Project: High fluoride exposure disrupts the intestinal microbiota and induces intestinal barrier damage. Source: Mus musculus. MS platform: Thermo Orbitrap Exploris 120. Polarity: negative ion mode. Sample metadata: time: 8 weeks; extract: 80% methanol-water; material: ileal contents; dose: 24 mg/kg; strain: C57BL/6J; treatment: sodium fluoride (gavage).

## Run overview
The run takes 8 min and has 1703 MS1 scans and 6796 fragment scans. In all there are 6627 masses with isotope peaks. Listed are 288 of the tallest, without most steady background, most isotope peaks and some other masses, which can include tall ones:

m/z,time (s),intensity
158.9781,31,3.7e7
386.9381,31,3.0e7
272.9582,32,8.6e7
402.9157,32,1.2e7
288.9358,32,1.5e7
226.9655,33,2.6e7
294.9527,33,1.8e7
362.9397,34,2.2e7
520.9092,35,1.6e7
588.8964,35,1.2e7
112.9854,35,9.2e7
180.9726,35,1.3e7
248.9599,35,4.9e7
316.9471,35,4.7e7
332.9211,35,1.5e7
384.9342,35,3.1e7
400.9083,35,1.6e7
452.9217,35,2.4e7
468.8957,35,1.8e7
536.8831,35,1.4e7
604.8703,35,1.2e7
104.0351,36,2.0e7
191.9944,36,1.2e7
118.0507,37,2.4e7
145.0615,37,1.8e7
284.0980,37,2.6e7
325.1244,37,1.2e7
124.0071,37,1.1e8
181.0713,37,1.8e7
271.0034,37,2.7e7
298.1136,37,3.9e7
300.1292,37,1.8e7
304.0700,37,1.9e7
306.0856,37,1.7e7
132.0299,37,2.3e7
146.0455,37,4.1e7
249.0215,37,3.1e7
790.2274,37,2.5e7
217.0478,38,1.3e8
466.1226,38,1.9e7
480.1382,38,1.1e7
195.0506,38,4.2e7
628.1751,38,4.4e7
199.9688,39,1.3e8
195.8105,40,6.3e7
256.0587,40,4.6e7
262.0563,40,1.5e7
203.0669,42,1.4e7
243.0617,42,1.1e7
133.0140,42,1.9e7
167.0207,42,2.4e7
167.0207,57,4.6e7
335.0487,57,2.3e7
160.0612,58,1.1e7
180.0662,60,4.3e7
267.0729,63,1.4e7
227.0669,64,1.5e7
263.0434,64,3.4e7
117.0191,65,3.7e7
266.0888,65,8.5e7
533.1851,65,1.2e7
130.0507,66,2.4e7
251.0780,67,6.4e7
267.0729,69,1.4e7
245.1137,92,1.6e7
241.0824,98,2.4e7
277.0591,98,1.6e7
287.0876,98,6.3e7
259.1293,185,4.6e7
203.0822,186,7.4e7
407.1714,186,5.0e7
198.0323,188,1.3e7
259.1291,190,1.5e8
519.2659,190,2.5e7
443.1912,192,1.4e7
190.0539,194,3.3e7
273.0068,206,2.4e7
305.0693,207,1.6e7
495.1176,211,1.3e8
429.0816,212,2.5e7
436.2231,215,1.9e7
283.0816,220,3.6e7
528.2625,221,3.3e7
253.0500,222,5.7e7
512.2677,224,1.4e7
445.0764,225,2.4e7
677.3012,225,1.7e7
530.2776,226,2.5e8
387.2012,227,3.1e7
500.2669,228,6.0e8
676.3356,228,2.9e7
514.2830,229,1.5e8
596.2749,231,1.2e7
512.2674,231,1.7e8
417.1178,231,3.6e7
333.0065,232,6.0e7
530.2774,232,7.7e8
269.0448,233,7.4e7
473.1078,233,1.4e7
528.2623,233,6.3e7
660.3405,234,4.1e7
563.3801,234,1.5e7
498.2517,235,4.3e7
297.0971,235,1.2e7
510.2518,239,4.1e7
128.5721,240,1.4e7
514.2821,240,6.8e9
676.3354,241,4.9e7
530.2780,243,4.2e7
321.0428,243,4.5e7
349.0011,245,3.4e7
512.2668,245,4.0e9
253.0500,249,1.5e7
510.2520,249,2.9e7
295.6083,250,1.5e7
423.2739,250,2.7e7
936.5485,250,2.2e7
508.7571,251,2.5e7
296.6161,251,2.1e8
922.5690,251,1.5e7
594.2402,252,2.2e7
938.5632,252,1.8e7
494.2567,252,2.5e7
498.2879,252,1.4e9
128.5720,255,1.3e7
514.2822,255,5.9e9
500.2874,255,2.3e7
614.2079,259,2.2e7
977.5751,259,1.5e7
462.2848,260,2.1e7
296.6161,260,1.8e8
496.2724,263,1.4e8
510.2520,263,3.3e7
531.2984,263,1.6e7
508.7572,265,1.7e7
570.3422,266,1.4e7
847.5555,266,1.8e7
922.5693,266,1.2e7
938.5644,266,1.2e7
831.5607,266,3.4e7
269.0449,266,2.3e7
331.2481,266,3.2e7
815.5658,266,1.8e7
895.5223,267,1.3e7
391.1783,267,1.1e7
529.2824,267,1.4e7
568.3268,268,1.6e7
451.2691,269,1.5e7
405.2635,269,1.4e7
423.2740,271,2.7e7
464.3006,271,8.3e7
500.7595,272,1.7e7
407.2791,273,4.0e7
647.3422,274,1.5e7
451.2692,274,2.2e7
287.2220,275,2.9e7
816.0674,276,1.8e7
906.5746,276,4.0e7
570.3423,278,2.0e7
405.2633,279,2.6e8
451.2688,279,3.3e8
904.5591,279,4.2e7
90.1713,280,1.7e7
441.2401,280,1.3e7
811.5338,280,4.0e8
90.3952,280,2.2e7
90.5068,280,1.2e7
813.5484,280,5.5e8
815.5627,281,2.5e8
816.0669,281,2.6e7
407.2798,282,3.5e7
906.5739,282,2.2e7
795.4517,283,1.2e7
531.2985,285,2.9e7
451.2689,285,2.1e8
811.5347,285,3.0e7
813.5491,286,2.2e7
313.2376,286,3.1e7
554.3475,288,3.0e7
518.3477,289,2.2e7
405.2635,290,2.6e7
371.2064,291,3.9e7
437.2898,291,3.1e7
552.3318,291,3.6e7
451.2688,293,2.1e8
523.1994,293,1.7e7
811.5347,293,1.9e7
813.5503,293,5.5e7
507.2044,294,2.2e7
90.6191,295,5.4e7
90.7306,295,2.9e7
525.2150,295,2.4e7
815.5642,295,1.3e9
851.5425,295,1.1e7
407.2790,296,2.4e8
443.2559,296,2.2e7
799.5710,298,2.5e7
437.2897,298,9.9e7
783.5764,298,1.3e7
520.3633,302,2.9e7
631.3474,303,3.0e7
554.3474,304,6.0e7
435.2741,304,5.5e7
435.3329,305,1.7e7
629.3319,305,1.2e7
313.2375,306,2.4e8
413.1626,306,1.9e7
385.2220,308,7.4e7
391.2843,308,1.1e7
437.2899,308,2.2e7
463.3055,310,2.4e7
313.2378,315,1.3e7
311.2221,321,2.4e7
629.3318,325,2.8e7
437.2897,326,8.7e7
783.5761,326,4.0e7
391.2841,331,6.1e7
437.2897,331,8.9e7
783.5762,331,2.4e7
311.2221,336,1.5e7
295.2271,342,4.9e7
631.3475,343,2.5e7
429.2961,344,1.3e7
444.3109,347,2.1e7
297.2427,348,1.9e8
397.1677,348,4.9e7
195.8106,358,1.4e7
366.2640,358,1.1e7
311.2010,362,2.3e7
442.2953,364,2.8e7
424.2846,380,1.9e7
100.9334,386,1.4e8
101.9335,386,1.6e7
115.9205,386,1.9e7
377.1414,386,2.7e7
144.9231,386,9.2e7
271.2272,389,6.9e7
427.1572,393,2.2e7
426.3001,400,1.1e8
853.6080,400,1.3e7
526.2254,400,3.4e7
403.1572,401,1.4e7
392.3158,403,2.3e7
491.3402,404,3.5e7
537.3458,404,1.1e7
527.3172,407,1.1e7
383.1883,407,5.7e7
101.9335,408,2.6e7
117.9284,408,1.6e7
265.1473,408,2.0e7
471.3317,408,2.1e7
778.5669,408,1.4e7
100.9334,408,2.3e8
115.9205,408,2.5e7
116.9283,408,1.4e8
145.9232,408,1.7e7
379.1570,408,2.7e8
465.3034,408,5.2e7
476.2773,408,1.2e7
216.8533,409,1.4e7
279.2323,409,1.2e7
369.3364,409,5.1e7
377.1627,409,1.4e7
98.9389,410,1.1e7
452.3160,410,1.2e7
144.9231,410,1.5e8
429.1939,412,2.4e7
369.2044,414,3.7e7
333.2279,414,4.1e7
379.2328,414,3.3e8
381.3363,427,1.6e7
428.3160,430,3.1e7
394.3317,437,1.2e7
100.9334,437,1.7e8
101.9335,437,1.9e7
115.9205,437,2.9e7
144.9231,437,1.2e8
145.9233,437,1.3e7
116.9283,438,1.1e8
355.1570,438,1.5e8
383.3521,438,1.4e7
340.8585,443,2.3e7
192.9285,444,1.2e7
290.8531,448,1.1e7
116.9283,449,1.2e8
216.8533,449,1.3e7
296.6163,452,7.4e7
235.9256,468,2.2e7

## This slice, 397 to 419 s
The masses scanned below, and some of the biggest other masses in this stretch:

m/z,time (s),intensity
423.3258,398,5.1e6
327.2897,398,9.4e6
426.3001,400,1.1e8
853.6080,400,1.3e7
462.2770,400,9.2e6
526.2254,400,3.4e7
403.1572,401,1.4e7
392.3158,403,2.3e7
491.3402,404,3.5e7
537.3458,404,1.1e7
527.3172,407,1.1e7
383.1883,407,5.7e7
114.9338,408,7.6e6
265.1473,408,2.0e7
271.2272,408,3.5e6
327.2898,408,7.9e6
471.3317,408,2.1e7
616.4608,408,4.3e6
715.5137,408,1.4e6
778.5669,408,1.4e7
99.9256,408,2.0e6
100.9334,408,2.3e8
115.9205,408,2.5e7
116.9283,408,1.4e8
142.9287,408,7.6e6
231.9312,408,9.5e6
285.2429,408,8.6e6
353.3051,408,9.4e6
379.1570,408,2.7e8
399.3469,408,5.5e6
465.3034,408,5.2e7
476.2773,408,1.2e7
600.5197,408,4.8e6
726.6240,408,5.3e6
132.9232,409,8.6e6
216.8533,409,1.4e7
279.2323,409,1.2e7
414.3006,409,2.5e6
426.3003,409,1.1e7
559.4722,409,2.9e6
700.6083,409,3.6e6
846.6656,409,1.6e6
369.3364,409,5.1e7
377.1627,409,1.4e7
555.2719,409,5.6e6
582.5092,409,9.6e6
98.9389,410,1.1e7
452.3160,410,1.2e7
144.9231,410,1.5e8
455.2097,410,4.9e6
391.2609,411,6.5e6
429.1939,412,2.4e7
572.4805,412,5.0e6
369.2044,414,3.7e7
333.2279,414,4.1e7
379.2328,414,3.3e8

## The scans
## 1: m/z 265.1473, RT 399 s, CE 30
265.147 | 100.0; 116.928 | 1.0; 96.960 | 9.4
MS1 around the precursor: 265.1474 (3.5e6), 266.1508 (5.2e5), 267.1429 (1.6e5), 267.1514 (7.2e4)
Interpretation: Dodecyl sulfate, CCCCCCCCCCCCOS(=O)(=O)O or a close isomer (C12H26O4S, [M-H]-). Class: Organic sulfuric acids and derivatives.
Fragment ions:
  96.960 HO4S- loss of C12H24
  265.147 precursor

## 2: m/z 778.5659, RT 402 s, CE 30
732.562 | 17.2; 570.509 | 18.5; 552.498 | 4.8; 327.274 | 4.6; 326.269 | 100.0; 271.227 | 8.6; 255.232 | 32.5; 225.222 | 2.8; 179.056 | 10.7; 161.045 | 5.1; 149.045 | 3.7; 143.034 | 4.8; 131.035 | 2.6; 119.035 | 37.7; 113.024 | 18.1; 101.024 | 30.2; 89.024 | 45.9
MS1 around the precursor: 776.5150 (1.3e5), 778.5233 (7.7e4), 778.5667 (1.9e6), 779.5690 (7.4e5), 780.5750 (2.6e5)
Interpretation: Composition C41H80NO12-; not identified further.
Fragment ions:
  89.024 C3H5O3-
  101.024 C4H5O3-
  113.024 C5H5O3-
  119.035 C4H7O4-
  143.034 C6H7O4-
  161.045 C6H9O5-
  179.056 C6H11O6-
  255.232 C16H31O2-
  271.227 C16H31O3-
  326.269 C19H36NO3-
  552.498 C34H66NO4-
  570.509 C34H68NO5-
  732.562 C40H78NO10- loss of CH2O2

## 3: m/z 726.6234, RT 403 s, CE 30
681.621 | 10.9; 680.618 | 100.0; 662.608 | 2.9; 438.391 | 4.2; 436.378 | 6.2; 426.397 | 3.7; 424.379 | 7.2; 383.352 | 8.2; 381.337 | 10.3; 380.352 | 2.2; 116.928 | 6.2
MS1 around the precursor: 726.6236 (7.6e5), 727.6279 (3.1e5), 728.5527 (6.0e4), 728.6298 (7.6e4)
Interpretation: Composition C43H84NO7-; not identified further.
Fragment ions:
  381.337 C24H45O3-
  383.352 C24H47O3-
  424.379 C26H50NO3-
  436.378 C27H50NO3-
  680.618 C42H82NO5- loss of CH2O2

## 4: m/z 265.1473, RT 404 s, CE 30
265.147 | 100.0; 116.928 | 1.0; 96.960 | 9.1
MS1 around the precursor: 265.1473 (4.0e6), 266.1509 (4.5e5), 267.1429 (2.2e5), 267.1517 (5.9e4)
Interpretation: Dodecyl sulfate, CCCCCCCCCCCCOS(=O)(=O)O or a close isomer (C12H26O4S, [M-H]-). Class: Organic sulfuric acids and derivatives.
Fragment ions:
  96.960 HO4S- loss of C12H24
  265.147 precursor

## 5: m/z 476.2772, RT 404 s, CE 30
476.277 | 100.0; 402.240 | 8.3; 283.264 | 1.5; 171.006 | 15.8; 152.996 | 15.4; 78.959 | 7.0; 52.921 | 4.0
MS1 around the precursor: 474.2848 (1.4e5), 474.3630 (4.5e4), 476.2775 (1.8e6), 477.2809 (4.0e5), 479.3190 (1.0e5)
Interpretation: Composition C23H43NO7P-; not identified further. Class: Glycerophospholipids.
Fragment ions:
  78.959 O3P-
  152.996 C3H6O5P-
  171.006 C3H8O6P-
  283.264 C18H35O2- loss of C5H8NO5P
  402.240 C20H37NO5P- loss of C3H6O2
  476.277 precursor

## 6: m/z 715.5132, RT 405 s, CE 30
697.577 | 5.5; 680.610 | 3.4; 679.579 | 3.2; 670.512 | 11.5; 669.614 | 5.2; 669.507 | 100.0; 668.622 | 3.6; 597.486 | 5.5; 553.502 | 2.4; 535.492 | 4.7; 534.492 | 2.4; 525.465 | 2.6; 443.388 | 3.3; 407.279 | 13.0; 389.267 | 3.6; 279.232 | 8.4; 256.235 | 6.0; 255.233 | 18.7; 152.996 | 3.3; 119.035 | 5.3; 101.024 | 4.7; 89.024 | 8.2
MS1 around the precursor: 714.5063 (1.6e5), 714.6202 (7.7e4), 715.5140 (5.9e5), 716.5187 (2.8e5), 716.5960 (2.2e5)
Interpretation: Composition C43H71O8-; not identified further.
Fragment ions:
  89.024 C3H5O3-
  101.024 C4H5O3-
  119.035 C4H7O4-
  255.233 C16H31O2-
  279.232 C18H31O2-
  407.279 C24H39O5-
  597.486 C39H65O4- loss of C4H6O4
  669.507 C42H69O6- loss of CH2O2

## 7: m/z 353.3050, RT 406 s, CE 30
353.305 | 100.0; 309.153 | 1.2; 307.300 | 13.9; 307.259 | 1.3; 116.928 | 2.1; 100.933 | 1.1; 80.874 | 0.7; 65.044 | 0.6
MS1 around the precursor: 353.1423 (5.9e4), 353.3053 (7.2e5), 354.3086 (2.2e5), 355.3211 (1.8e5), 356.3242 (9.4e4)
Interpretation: Composition C22H41O3-; not identified further. Class: Fatty Acyls.
Fragment ions:
  307.300 C21H39O- loss of CH2O2
  353.305 precursor

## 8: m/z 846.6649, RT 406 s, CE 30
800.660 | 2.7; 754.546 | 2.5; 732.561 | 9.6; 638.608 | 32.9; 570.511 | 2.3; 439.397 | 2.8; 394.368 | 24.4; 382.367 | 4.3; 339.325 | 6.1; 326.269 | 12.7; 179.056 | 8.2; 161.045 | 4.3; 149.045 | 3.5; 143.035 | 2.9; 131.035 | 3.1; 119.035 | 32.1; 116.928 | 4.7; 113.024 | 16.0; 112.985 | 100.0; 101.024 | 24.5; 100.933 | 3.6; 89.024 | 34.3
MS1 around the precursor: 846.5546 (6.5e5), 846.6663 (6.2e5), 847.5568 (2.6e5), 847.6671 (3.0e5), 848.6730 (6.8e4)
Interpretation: Composition C47H92NO11-; not identified further. Class: Fatty Acyls. The spectrum may be mixed.
Fragment ions:
  89.024 C3H5O3-
  101.024 C4H5O3-
  113.024 C5H5O3-
  119.035 C4H7O4-
  161.045 C6H9O5-
  179.056 C6H11O6-
  326.269 C19H36NO3-
  382.367 C24H48NO2-
  394.368 C25H48NO2-
  638.608 C40H80NO4-
  732.561 C40H78NO10- loss of C7H14O

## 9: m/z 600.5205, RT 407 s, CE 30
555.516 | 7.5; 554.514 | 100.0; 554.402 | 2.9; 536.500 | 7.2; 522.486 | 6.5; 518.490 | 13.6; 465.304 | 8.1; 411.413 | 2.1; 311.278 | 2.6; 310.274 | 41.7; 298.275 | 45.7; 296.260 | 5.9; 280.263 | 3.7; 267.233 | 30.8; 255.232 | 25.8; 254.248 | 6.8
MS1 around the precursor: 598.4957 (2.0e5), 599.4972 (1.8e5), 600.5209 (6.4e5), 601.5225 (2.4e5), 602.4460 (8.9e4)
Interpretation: Composition C35H70NO6-; not identified further. Class: Sphingolipids.
Fragment ions:
  254.248 C16H32NO-
  255.232 C16H31O2-
  267.233 C17H31O2-
  298.275 C18H36NO2-
  310.274 C19H36NO2-
  554.514 C34H68NO4- loss of CH2O2

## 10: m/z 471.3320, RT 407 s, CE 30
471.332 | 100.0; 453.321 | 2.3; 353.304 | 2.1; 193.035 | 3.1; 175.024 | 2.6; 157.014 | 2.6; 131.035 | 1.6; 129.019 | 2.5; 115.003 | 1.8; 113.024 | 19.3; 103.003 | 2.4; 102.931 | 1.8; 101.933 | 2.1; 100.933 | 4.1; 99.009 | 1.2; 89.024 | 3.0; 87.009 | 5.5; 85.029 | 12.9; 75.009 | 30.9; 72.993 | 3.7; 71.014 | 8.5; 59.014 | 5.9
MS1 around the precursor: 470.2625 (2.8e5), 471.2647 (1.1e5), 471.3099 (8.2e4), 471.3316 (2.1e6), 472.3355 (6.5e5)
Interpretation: C26H47O7-; most likely C26H48O7 as [M-H]-. No structure assigned.
Fragment ions:
  59.014 C2H3O2-
  71.014 C3H3O2-
  72.993 C2HO3-
  75.009 C2H3O3-
  85.029 C4H5O2-
  87.009 C3H3O3-
  89.024 C3H5O3-
  103.003 C3H3O4-
  113.024 C5H5O3-
  115.003 C4H3O4-
  129.019 C5H5O4-
  131.035 C5H7O4-
  157.014 C6H5O5-
  175.024 C6H7O6-
  193.035 C6H9O7-
  453.321 C26H45O6- loss of H2O
  471.332 precursor
Ranked candidates for C26H48O7 [M-H]-:
  CC(=CCOC1OC(C(=O)O)C(O)C(O)C1O)CCCC(C)CCCC(C)CCCC(C)C (in silico), p=18%
  not listed, p=82%

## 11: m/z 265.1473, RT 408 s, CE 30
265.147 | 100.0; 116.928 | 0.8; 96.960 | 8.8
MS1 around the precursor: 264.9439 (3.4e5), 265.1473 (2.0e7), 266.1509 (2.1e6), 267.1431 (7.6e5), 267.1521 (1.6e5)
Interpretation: Dodecyl sulfate, CCCCCCCCCCCCOS(=O)(=O)O or a close isomer (C12H26O4S, [M-H]-).
Fragment ions:
  96.960 HO4S- loss of C12H24
  265.147 precursor

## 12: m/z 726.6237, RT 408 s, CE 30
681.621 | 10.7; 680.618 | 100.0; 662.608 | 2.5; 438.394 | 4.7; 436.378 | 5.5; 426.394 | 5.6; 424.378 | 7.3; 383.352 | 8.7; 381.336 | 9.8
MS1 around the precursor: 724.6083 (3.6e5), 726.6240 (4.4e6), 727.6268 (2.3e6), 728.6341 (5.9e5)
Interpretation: Composition C43H84NO7-; not identified further. Class: Sphingolipids.
Fragment ions:
  381.336 C24H45O3-
  383.352 C24H47O3-
  424.378 C26H50NO3-
  426.394 C26H52NO3-
  436.378 C27H50NO3-
  438.394 C27H52NO3-
  680.618 C42H82NO5- loss of CH2O2

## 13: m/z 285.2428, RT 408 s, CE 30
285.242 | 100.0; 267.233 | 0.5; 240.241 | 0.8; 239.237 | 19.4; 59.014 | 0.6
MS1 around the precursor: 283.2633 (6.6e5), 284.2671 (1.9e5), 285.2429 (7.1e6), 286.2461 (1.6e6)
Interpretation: Composition C17H33O3-; not identified further. Class: Fatty Acyls.
Fragment ions:
  239.237 C16H31O- loss of CH2O2
  285.242 precursor

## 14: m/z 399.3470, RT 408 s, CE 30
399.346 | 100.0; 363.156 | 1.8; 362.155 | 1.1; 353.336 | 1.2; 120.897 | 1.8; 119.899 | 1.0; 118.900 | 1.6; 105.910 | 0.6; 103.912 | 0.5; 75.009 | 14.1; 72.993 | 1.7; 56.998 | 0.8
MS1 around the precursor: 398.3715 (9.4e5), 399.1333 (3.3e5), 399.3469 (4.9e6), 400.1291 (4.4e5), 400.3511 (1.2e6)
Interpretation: Likely 2,3-dihydroxytetracosanoic acid, CCCCCCCCCCCCCCCCCCCCCC(O)C(O)C(=O)O or a close isomer (C24H48O4, [M-H]-). Class: Fatty Acyls.
Fragment ions:
  56.998 C2HO2-
  72.993 C2HO3-
  75.009 C2H3O3-
  399.346 precursor

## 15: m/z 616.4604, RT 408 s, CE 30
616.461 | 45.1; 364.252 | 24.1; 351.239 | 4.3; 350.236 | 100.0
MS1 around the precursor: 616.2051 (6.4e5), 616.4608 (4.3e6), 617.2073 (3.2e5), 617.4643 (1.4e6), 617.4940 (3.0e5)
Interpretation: C34H66NO6S-; most likely C34H67NO6S as [M-H]-. No structure assigned. Class: Fatty Acyls. A better scan would help confirm this.
Fragment ions:
  350.236 C17H36NO4S-
  364.252 C18H38NO4S-
  616.461 precursor

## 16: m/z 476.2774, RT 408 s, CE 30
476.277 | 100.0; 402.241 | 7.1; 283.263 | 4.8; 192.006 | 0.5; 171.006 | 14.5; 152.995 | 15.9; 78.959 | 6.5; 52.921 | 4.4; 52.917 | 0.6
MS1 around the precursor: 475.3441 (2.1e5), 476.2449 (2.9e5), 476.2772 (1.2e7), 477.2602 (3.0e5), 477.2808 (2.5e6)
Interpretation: Composition C23H43NO7P-; not identified further. Class: Glycerophospholipids.
Fragment ions:
  78.959 O3P-
  152.995 C3H6O5P-
  171.006 C3H8O6P-
  283.263 C18H35O2- loss of C5H8NO5P
  402.241 C20H37NO5P- loss of C3H6O2
  476.277 precursor

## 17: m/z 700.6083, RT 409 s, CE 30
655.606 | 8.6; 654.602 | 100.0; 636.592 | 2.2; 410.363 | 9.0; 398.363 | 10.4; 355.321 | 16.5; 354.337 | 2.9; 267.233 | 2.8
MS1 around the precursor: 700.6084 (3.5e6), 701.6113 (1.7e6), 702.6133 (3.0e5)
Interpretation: Composition C41H82NO7-; not identified further.
Fragment ions:
  355.321 C22H43O3-
  398.363 C24H48NO3-
  410.363 C25H48NO3-
  654.602 C40H80NO5- loss of CH2O2

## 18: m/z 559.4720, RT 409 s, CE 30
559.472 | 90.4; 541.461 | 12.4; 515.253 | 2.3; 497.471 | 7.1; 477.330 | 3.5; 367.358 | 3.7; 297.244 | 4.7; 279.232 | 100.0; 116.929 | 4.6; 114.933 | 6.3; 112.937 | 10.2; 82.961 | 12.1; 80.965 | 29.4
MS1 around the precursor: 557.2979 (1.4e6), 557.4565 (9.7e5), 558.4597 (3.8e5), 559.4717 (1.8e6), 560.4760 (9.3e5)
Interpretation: The ion at 279.232 would be the monomer if this is a proton-bound dimer. Neutral losses: H2O to 541.461. Formula candidates: C36H63O4-, score 0.91. If right, neutral C36H64O4, [M-H]-. Under C36H63O4-: fragments: 541.461 C36H61O3-, 497.471 C35H61O-, 297.244 C18H33O3-, 279.232 C18H31O2-. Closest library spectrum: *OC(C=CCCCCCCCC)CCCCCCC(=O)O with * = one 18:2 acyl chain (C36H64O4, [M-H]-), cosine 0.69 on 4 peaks; too weak to name it.

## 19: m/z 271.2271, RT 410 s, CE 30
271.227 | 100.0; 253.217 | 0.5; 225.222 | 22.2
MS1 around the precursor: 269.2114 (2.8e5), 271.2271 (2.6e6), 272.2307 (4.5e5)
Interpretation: Composition C16H31O3-; not identified further.
Fragment ions:
  225.222 C15H29O- loss of CH2O2
  271.227 precursor

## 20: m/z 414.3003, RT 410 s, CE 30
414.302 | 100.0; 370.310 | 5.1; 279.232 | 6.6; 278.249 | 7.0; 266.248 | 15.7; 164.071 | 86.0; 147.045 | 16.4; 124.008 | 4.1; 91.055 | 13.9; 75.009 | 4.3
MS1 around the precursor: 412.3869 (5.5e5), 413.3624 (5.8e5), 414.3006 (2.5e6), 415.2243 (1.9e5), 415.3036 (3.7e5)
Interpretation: A weak lead: FA 17:1 amide of phenylalanine, C26H41NO3, [M-H]-.
Fragment ions:
  75.009 C2H3O3-
  91.055 C7H7-
  147.045 C9H7O2-
  164.071 C9H10NO2-
  266.248 C17H32NO- loss of C9H8O2
  278.249 C18H32NO- loss of C8H8O2
  279.232 C18H31O2- loss of C8H9NO
  370.310 C25H40NO- loss of CO2
  414.302 precursor

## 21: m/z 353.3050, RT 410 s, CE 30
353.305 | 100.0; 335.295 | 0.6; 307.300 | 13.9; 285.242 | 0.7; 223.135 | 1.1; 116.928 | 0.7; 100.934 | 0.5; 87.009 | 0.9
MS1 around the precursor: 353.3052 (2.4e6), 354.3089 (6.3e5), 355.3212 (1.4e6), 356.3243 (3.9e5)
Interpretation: Composition C22H41O3-; not identified further. Class: Fatty Acyls.
Fragment ions:
  87.009 C3H3O3-
  285.242 C17H33O3- loss of C5H8
  307.300 C21H39O- loss of CH2O2
  335.295 C22H39O2- loss of H2O
  353.305 precursor

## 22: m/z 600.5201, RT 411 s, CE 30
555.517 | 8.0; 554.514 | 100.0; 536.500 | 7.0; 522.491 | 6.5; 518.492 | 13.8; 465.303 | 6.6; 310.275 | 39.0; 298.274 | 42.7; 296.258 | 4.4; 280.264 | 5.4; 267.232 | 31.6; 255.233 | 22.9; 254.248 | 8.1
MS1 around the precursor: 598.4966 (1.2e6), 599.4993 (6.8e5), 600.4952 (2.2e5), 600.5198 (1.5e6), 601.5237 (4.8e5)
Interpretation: Composition C35H70NO6-; not identified further. Class: Sphingolipids.
Fragment ions:
  254.248 C16H32NO-
  255.233 C16H31O2-
  267.232 C17H31O2-
  280.264 C18H34NO-
  298.274 C18H36NO2-
  310.275 C19H36NO2-
  518.492 C34H64NO2-
  554.514 C34H68NO4- loss of CH2O2

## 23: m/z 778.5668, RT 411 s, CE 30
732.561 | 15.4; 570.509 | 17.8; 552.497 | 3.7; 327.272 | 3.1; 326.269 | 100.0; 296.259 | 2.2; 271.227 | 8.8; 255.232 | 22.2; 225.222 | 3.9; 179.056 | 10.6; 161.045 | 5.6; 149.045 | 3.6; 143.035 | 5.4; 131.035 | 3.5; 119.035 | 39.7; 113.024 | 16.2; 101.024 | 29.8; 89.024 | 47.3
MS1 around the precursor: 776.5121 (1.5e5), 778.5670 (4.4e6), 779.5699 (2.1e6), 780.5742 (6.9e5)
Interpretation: Composition C41H80NO12-; not identified further.
Fragment ions:
  89.024 C3H5O3-
  101.024 C4H5O3-
  113.024 C5H5O3-
  119.035 C4H7O4-
  143.035 C6H7O4-
  161.045 C6H9O5-
  179.056 C6H11O6-
  255.232 C16H31O2-
  271.227 C16H31O3-
  326.269 C19H36NO3-
  570.509 C34H68NO5-
  732.561 C40H78NO10- loss of CH2O2

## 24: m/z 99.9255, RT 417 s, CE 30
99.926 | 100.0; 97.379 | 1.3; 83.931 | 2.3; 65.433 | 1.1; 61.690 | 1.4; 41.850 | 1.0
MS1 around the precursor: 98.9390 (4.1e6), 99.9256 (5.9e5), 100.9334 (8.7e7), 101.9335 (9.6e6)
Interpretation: Likely inorganic or metal-containing ion. A better scan would help confirm this.

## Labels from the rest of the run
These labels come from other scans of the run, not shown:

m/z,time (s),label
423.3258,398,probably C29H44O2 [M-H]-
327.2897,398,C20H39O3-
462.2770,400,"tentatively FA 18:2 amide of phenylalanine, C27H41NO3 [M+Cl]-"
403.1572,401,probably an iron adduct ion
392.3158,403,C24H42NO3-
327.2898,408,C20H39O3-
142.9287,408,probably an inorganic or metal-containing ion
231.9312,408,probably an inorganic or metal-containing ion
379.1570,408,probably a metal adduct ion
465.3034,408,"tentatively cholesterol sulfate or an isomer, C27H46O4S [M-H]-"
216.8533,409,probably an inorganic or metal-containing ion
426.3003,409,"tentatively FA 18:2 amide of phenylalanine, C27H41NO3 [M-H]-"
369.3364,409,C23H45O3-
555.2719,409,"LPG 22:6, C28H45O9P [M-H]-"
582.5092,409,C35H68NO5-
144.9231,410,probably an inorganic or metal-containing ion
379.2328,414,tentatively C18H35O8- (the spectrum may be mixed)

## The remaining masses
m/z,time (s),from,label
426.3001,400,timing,probably [M-H]- of the molecule that gives 462.2770 (tentatively FA 18:2 amide of phenylalanine)
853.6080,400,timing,probably [2M-H]- of the molecule that gives 462.2770 (tentatively FA 18:2 amide of phenylalanine)
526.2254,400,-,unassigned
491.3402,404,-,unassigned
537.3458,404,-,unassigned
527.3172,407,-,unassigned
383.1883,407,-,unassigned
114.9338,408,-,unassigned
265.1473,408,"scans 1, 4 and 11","Dodecyl sulfate or an isomer, C12H26O4S [M-H]-, usually a lab contaminant"
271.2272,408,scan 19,C16H31O3-
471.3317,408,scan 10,probably C26H48O7 [M-H]-
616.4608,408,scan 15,probably C34H67NO6S [M-H]-
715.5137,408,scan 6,C43H71O8-
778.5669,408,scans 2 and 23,C41H80NO12-
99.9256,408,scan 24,probably an inorganic or metal-containing ion
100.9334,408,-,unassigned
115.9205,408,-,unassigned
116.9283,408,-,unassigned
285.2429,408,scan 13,C17H33O3-
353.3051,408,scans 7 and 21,C22H41O3-
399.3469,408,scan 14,"likely 2,3-dihydroxytetracosanoic acid or an isomer, C24H48O4 [M-H]-"
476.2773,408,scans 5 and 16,C23H43NO7P-
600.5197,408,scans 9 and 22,C35H70NO6-
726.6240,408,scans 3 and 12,C43H84NO7-
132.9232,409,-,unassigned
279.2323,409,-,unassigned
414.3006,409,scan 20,"tentatively FA 17:1 amide of phenylalanine, C26H41NO3 [M-H]-"
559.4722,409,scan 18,unassigned
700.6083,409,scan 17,C41H82NO7-
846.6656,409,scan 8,C47H92NO11- (the spectrum may be mixed)
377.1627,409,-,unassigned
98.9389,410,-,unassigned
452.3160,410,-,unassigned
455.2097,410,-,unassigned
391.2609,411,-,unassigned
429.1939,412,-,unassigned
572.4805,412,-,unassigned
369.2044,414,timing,probably [M+Cl]- of the molecule that gives 379.2328 (tentatively C17H34O6)
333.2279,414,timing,probably [M-H]- of the molecule that gives 379.2328 (tentatively C17H34O6)

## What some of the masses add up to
- At 400 s, 3 masses probably come from one molecule, tentatively FA 18:2 amide of phenylalanine (C27H41NO3): 462.2770 [M+Cl]-, 426.3001 [M-H]- and 853.6080 [2M-H]-.
- At 414 s, 3 masses probably come from one molecule, C17H34O6: 379.2328 [M+HCOO]-, 333.2279 [M-H]- and 369.2044 [M+Cl]-.